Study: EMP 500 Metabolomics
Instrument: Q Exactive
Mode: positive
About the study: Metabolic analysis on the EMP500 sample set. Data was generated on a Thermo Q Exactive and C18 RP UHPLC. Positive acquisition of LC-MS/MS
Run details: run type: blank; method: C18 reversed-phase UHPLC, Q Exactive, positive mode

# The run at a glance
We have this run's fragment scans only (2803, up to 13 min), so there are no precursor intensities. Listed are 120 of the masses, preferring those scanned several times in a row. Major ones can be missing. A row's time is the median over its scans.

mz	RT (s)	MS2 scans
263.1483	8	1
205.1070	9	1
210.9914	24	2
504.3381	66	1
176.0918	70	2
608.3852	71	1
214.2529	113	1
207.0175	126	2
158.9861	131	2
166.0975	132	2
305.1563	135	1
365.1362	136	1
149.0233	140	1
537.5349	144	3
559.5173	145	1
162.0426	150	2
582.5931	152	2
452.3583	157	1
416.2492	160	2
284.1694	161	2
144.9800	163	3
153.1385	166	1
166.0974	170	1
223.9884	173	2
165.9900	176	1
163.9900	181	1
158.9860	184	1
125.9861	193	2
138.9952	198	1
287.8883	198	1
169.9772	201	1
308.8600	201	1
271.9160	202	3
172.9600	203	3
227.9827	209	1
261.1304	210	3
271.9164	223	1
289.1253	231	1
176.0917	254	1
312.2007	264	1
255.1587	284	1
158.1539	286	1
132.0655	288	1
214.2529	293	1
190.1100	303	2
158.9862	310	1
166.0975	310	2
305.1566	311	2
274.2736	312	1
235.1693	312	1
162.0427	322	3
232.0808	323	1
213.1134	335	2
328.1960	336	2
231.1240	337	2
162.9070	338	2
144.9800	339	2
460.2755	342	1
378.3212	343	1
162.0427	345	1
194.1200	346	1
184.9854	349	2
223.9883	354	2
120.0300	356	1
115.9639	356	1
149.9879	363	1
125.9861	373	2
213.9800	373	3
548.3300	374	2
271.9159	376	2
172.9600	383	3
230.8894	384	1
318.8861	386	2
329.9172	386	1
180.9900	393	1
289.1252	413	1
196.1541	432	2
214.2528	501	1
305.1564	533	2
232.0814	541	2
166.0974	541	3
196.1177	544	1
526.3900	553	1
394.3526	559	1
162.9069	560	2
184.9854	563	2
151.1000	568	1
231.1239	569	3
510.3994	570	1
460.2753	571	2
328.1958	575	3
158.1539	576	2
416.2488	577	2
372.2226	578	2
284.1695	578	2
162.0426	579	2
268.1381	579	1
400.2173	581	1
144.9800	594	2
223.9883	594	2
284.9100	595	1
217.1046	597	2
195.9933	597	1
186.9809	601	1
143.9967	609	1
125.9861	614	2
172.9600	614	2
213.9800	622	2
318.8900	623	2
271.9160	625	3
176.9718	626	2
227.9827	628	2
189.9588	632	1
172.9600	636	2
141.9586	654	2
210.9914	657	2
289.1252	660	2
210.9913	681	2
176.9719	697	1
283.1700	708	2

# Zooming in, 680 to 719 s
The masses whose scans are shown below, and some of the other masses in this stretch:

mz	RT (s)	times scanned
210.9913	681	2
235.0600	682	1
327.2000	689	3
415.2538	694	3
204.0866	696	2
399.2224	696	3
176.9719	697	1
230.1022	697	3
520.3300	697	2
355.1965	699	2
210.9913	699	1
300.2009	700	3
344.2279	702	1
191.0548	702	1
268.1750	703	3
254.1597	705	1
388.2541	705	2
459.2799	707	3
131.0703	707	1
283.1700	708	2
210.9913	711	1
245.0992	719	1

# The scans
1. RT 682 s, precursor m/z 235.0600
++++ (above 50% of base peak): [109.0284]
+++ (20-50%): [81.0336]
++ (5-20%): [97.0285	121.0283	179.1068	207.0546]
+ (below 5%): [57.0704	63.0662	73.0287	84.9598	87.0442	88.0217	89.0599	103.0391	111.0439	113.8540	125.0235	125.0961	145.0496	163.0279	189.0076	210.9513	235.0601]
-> [M+H]+ of C12H10O5; a weak lead is Cirsiumaldehyde, O=Cc1ccc(COCc2ccc(C=O)o2)o1 or something close to it. Estimated probability 0.59.
Peaks:
  235.0601 precursor
  121.0283 C7H5O2+
  109.0284 C6H5O2+
  103.0391 C4H7O3+
  97.0285 C5H5O2+
  81.0336 C5H5O+
Candidates for C12H10O5 [M+H]+, with the chance of each:
  Cirsiumaldehyde, O=Cc1ccc(COCc2ccc(C=O)o2)o1 28%
  something else 72%

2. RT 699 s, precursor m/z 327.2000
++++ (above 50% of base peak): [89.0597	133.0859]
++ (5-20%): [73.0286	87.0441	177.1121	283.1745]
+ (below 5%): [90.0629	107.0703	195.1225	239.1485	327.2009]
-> Composition C14H31O8+; not identified further. Possibly formed in the source. Estimated probability 1.00.
Peaks:
  327.2009 precursor
  283.1745 C12H27O7+ (loss of C2H4O)
  177.1121 C8H17O4+
  89.0597 C4H9O2+
  87.0441 C4H7O2+
  73.0286 C3H5O2+

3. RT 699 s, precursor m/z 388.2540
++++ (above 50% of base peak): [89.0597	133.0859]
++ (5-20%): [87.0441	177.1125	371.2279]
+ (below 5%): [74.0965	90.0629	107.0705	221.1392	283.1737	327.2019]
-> C16H34O9, seen as [M+NH4]+; assigned to Octaethylene glycol, OCCOCCOCCOCCOCCOCCOCCOCCO. Estimated probability 0.91. Class: Organooxygen compounds.
Peaks:
  371.2279 C16H35O9+ (loss of NH3)
  177.1125 C8H17O4+ (piece *CCOCCOCCOCCO)
  89.0597 C4H9O2+ (piece *CCOCCO)
  87.0441 C4H7O2+
Candidates for C16H34O9 [M+NH4]+, with the chance of each:
  Octaethylene glycol, OCCOCCOCCOCCOCCOCCOCCOCCO 91%
  something else 9%

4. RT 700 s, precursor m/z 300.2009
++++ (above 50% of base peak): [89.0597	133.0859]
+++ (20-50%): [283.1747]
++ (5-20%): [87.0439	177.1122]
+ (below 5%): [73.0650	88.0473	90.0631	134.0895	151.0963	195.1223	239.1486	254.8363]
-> C12H26O7, seen as [M+NH4]+; assigned to Hexaethylene glycol, OCCOCCOCCOCCOCCOCCO. Estimated probability 0.95.
Peaks:
  283.1747 C12H27O7+ (loss of NH3)
  89.0597 C4H9O2+ (piece *CCOCCO)
  87.0439 C4H7O2+
Candidates for C12H26O7 [M+NH4]+, with the chance of each:
  Hexaethylene glycol, OCCOCCOCCOCCOCCOCCO 95%
  something else 5%

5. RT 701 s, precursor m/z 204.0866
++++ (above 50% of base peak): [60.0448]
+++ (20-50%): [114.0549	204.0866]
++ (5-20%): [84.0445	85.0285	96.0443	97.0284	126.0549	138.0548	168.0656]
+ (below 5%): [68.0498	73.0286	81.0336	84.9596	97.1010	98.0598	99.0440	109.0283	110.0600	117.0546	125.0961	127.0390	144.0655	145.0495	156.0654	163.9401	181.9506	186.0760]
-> Level 3: related to the [M+H-H2O]+ ion of Glucosamine, NC1C(O)OC(CO)C(O)C1O, with +C2H2O (+42.0106 Da). (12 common, 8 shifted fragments) Ion formula C8H14NO5+. The link is tentative.
Peaks:
  204.0866 precursor
  186.0760 C8H12NO4+ (loss of H2O)
  168.0656 C8H10NO3+ (loss of 2 H2O)
  156.0654 C7H10NO3+ (loss of CH4O2)
  145.0495 C6H9O4+ (loss of C2H5NO)
  144.0655 C6H10NO3+ (loss of C2H4O2)
  138.0548 C7H8NO2+
  127.0390 C6H7O3+ (loss of C2H7NO2)
  126.0549 C6H8NO2+ (loss of C2H6O3)
  114.0549 C5H8NO2+ (loss of C3H6O3)
  110.0600 C6H8NO+ (loss of C2H6O4)
  109.0283 C6H5O2+
  99.0440 C5H7O2+
  98.0598 C5H8NO+
  97.0284 C5H5O2+
  96.0443 C5H6NO+
  85.0285 C4H5O2+
  84.0445 C4H6NO+
  81.0336 C5H5O+
  73.0286 C3H5O2+
  68.0498 C4H6N+
  60.0448 C2H6NO+

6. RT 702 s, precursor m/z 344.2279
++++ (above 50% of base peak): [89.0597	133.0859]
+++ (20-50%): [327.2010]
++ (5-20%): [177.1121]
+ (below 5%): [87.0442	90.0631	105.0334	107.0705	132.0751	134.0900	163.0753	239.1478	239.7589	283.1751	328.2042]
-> C14H30O8, seen as [M+NH4]+; assigned to heptaethylene glycol, OCCOCCOCCOCCOCCOCCOCCO. Estimated probability 0.96.
Peaks:
  327.2010 C14H31O8+ (loss of NH3)
  177.1121 C8H17O4+ (piece *CCOCCOCCOCCO)
  89.0597 C4H9O2+ (piece *CCOCCO)
  87.0442 C4H7O2+
Candidates for C14H30O8 [M+NH4]+, with the chance of each:
  heptaethylene glycol, OCCOCCOCCOCCOCCOCCOCCO 96%
  something else 4%

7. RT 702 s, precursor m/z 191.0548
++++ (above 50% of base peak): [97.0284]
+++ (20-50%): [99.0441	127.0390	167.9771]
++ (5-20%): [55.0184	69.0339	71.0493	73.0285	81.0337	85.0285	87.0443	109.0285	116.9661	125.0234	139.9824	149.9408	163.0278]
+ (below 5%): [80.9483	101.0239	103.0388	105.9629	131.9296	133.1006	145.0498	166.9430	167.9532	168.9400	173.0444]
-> Composition C7H11O6+; not identified further. Estimated probability 0.99.
Peaks:
  173.0444 C7H9O5+ (loss of H2O)
  145.0498 C6H9O4+ (loss of CH2O2)
  127.0390 C6H7O3+ (loss of CH2O2 + H2O)
  125.0234 C6H5O3+
  109.0285 C6H5O2+
  99.0441 C5H7O2+ (loss of C2H4O4)
  97.0284 C5H5O2+ (loss of C2H6O4)
  87.0443 C4H7O2+
  85.0285 C4H5O2+
  81.0337 C5H5O+
  73.0285 C3H5O2+
  71.0493 C4H7O+
  69.0339 C4H5O+
  55.0184 C3H3O+

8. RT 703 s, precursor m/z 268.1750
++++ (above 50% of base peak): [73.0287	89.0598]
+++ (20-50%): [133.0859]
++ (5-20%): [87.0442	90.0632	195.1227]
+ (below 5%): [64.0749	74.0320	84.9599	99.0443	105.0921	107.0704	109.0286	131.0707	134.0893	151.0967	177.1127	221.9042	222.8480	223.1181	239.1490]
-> Likely formula C11H22O6 ([M+NH4]+, ion C11H26NO6+). Estimated probability 0.99.
Peaks:
  195.1227 C8H19O5+ (loss of C3H7NO)
  89.0598 C4H9O2+
  87.0442 C4H7O2+
  73.0287 C3H5O2+
Candidates for C11H22O6 [M+NH4]+, with the chance of each:
  CCOCCOCCOCCOCCOC=O (in silico) 10%
  3-[2-[2-[2-(2-hydroxyethoxy)ethoxy]ethoxy]ethoxy]propanal, O=CCCOCCOCCOCCOCCO 9%
  2-[2-[2-[2-(oxiran-2-ylmethoxy)ethoxy]ethoxy]ethoxy]ethanol, OCCOCCOCCOCCOCC1CO1 4%
  something else 77%

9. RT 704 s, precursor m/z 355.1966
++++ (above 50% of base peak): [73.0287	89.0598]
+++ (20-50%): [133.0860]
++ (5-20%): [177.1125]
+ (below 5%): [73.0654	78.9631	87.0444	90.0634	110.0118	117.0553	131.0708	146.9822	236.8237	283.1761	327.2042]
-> Likely formula C15H30O9 ([M+H]+, ion C15H31O9+). Estimated probability 0.98.
Peaks:
  283.1761 C12H27O7+ (loss of C3H4O2)
  177.1125 C8H17O4+
  89.0598 C4H9O2+
  73.0287 C3H5O2+
Candidates for C15H30O9 [M+H]+, with the chance of each:
  O=COCCOCCOCCOCCOCCOCCOCCO (in silico) 22%
  something else 78%

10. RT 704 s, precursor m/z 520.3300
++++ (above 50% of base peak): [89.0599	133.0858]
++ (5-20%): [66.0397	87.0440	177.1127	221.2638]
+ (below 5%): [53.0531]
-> C22H46O12, seen as [M+NH4]+; assigned to undecaethylene glycol, OCCOCCOCCOCCOCCOCCOCCOCCOCCOCCOCCO. Estimated probability 0.95.
Peaks:
  177.1127 C8H17O4+ (piece *CCOCCOCCOCCO)
  89.0599 C4H9O2+ (piece *CCOCCO)
  87.0440 C4H7O2+
Candidates for C22H46O12 [M+NH4]+, with the chance of each:
  undecaethylene glycol, OCCOCCOCCOCCOCCOCCOCCOCCOCCOCCOCCO 95%
  something else 5%

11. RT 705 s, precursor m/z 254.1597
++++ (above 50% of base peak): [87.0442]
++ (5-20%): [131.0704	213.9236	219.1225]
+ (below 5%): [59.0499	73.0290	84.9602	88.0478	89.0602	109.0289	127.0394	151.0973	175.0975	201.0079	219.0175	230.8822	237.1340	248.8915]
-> Likely formula C10H20O6 ([M+NH4]+, ion C10H24NO6+). Estimated probability 0.97.
Peaks:
  219.1225 C10H19O5+ (loss of H2O + NH3)
  131.0704 C6H11O3+
  87.0442 C4H7O2+
  73.0290 C3H5O2+

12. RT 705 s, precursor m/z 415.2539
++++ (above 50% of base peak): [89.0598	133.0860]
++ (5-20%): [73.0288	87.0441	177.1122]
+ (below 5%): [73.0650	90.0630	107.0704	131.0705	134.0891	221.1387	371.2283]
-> Formula C18H38O10, ion [M+H]+. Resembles Nonaethylene glycol (OCCOCCOCCOCCOCCOCCOCCOCCOCCO) but not peak for peak; possibly an isomer.
Peaks:
  371.2283 C16H35O9+ (loss of C2H4O)
  221.1387 C10H21O5+
  177.1122 C8H17O4+
  131.0705 C6H11O3+
  107.0704 C4H11O3+
  89.0598 C4H9O2+
  87.0441 C4H7O2+

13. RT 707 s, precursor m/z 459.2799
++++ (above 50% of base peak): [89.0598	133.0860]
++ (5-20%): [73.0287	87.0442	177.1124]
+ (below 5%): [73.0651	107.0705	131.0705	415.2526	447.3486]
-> C20H42O11, seen as [M+H]+; assigned to decaethylene glycol, OCCOCCOCCOCCOCCOCCOCCOCCOCCOCCO. Estimated probability 0.92.
Peaks:
  177.1124 C8H17O4+ (piece *CCOCCOCCOCCO)
  89.0598 C4H9O2+ (piece *CCOCCO)
  87.0442 C4H7O2+
  73.0287 C3H5O2+
Candidates for C20H42O11 [M+H]+, with the chance of each:
  decaethylene glycol, OCCOCCOCCOCCOCCOCCOCCOCCOCCOCCO 92%
  something else 8%

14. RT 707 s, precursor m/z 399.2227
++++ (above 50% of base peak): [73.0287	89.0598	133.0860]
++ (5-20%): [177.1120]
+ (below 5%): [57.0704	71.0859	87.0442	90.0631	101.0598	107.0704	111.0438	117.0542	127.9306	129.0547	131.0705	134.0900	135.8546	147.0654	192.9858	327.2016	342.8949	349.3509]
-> Likely formula C17H34O10 ([M+H]+, ion C17H35O10+). Estimated probability 0.93.
Peaks:
  327.2016 C14H31O8+ (loss of C3H4O2)
  177.1120 C8H17O4+
  111.0438 C6H7O2+
  89.0598 C4H9O2+
  73.0287 C3H5O2+
Candidates for C17H34O10 [M+H]+, with the chance of each:
  O=COCCOCCOCCOCCOCCOCCOCCOCCO (in silico) 17%
  O=C(O)CCOCCOCCOCCOCCOCCOCCOCCO 15%
  something else 68%

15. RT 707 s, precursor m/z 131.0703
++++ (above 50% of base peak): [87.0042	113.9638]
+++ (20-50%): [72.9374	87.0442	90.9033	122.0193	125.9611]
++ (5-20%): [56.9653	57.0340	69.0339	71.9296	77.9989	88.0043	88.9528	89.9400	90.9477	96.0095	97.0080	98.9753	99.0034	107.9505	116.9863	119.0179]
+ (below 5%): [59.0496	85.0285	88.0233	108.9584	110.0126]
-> Best ion formula, uncertain: C6H11O3+. The call may need more than this one scan. Some main peaks are unassigned, so the spectrum may be mixed.

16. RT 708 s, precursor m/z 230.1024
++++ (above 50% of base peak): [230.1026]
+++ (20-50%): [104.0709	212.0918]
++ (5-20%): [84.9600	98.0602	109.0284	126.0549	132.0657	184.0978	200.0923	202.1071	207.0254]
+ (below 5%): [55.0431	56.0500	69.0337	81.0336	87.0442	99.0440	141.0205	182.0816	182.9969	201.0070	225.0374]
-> Composition C10H16NO5+; not identified further. Estimated probability 0.99.
Peaks:
  230.1026 precursor
  212.0918 C10H14NO4+ (loss of H2O)
  202.1071 C9H16NO4+ (loss of CO)
  200.0923 C9H14NO4+ (loss of CH2O)
  184.0978 C9H14NO3+ (loss of CH2O2)
  182.0816 C9H12NO3+ (loss of CH4O2)
  132.0657 C5H10NO3+ (loss of C5H6O2)
  126.0549 C6H8NO2+
  109.0284 C6H5O2+
  104.0709 C4H10NO2+
  99.0440 C5H7O2+
  98.0602 C5H8NO+
  87.0442 C4H7O2+
  81.0336 C5H5O+
  69.0337 C4H5O+
  56.0500 C3H6N+

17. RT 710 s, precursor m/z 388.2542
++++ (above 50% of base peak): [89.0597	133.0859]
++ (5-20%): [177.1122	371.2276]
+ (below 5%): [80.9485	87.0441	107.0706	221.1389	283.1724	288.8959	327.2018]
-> C16H34O9, seen as [M+NH4]+; assigned to Octaethylene glycol, OCCOCCOCCOCCOCCOCCOCCOCCO. Estimated probability 0.90.
Peaks:
  371.2276 C16H35O9+ (loss of NH3)
  177.1122 C8H17O4+ (piece *CCOCCOCCOCCO)
  89.0597 C4H9O2+ (piece *CCOCCO)
Candidates for C16H34O9 [M+NH4]+, with the chance of each:
  Octaethylene glycol, OCCOCCOCCOCCOCCOCCOCCOCCO 90%
  something else 10%

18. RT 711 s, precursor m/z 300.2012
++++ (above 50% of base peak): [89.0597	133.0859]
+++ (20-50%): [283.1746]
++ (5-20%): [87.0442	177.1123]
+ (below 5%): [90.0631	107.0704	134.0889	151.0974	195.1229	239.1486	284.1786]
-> C12H26O7, seen as [M+NH4]+; assigned to Hexaethylene glycol, OCCOCCOCCOCCOCCOCCO. Estimated probability 0.95.
Peaks:
  283.1746 C12H27O7+ (loss of NH3)
  239.1486 C10H23O6+ (piece *OCCOCCOCCOCCOCCO)
  89.0597 C4H9O2+ (piece *CCOCCO)
  87.0442 C4H7O2+
Candidates for C12H26O7 [M+NH4]+, with the chance of each:
  Hexaethylene glycol, OCCOCCOCCOCCOCCOCCO 95%
  something else 5%

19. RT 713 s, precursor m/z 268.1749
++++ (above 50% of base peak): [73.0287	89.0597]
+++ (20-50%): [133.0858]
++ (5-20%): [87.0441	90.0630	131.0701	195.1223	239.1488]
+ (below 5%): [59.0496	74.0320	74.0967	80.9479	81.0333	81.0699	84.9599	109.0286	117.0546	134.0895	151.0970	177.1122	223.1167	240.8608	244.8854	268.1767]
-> Likely formula C11H22O6 ([M+NH4]+, ion C11H26NO6+). Estimated probability 0.99.
Peaks:
  268.1767 precursor
  239.1488 C10H23O6+ (loss of CH3N)
  195.1223 C8H19O5+ (loss of C3H7NO)
  131.0701 C6H11O3+
  89.0597 C4H9O2+
  87.0441 C4H7O2+
  73.0287 C3H5O2+
Candidates for C11H22O6 [M+NH4]+, with the chance of each:
  CCOCCOCCOCCOCCOC=O (in silico) 10%
  3-[2-[2-[2-(2-hydroxyethoxy)ethoxy]ethoxy]ethoxy]propanal, O=CCCOCCOCCOCCOCCO 9%
  2-[2-[2-[2-(oxiran-2-ylmethoxy)ethoxy]ethoxy]ethoxy]ethanol, OCCOCCOCCOCCOCC1CO1 4%
  something else 77%

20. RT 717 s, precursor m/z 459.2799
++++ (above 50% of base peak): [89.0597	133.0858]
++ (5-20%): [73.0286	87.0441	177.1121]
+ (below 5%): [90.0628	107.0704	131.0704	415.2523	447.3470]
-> C20H42O11, seen as [M+H]+; assigned to decaethylene glycol, OCCOCCOCCOCCOCCOCCOCCOCCOCCOCCO. Estimated probability 0.92.
Peaks:
  177.1121 C8H17O4+ (piece *CCOCCOCCOCCO)
  89.0597 C4H9O2+ (piece *CCOCCO)
  87.0441 C4H7O2+
  73.0286 C3H5O2+
Candidates for C20H42O11 [M+H]+, with the chance of each:
  decaethylene glycol, OCCOCCOCCOCCOCCOCCOCCOCCOCCOCCO 92%
  something else 8%

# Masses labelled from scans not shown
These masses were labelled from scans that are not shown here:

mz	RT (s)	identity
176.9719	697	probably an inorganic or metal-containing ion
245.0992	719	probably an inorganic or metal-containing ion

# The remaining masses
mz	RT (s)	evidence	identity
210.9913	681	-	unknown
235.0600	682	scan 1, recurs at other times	tentatively Cirsiumaldehyde or an isomer, C12H10O5 [M+H]+ (perhaps background, or a peak's tail)
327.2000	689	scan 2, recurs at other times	C14H31O8+ (perhaps background, or a peak's tail)
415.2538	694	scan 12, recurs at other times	tentatively Nonaethylene glycol or an isomer, C18H38O10 [M+H]+, usually a lab contaminant (perhaps background, or a peak's tail)
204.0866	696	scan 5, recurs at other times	C8H14NO5+ (perhaps background, or a peak's tail)
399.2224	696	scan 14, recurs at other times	probably C17H34O10 [M+H]+ (perhaps background, or a peak's tail)
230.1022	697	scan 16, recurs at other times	C10H16NO5+ (perhaps background, or a peak's tail)
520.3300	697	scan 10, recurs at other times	undecaethylene glycol, C22H46O12 [M+NH4]+, usually a lab contaminant (perhaps background, or a peak's tail)
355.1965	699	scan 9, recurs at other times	probably C15H30O9 [M+H]+ (perhaps background, or a peak's tail)
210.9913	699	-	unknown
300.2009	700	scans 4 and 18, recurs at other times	Hexaethylene glycol, C12H26O7 [M+NH4]+, usually a lab contaminant (perhaps background, or a peak's tail)
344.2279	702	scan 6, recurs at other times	heptaethylene glycol, C14H30O8 [M+NH4]+, usually a lab contaminant (perhaps background, or a peak's tail)
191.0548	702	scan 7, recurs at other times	C7H11O6+ (perhaps background, or a peak's tail)
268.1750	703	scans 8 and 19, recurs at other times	probably C11H22O6 [M+NH4]+ (perhaps background, or a peak's tail)
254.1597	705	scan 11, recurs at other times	probably C10H20O6 [M+NH4]+ (perhaps background, or a peak's tail)
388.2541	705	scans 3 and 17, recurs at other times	Octaethylene glycol, C16H34O9 [M+NH4]+, usually a lab contaminant (perhaps background, or a peak's tail)
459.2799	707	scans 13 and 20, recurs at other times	decaethylene glycol, C20H42O11 [M+H]+, usually a lab contaminant (perhaps background, or a peak's tail)
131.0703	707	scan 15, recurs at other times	tentatively C6H11O3+ (the spectrum may be mixed) (perhaps background, or a peak's tail)
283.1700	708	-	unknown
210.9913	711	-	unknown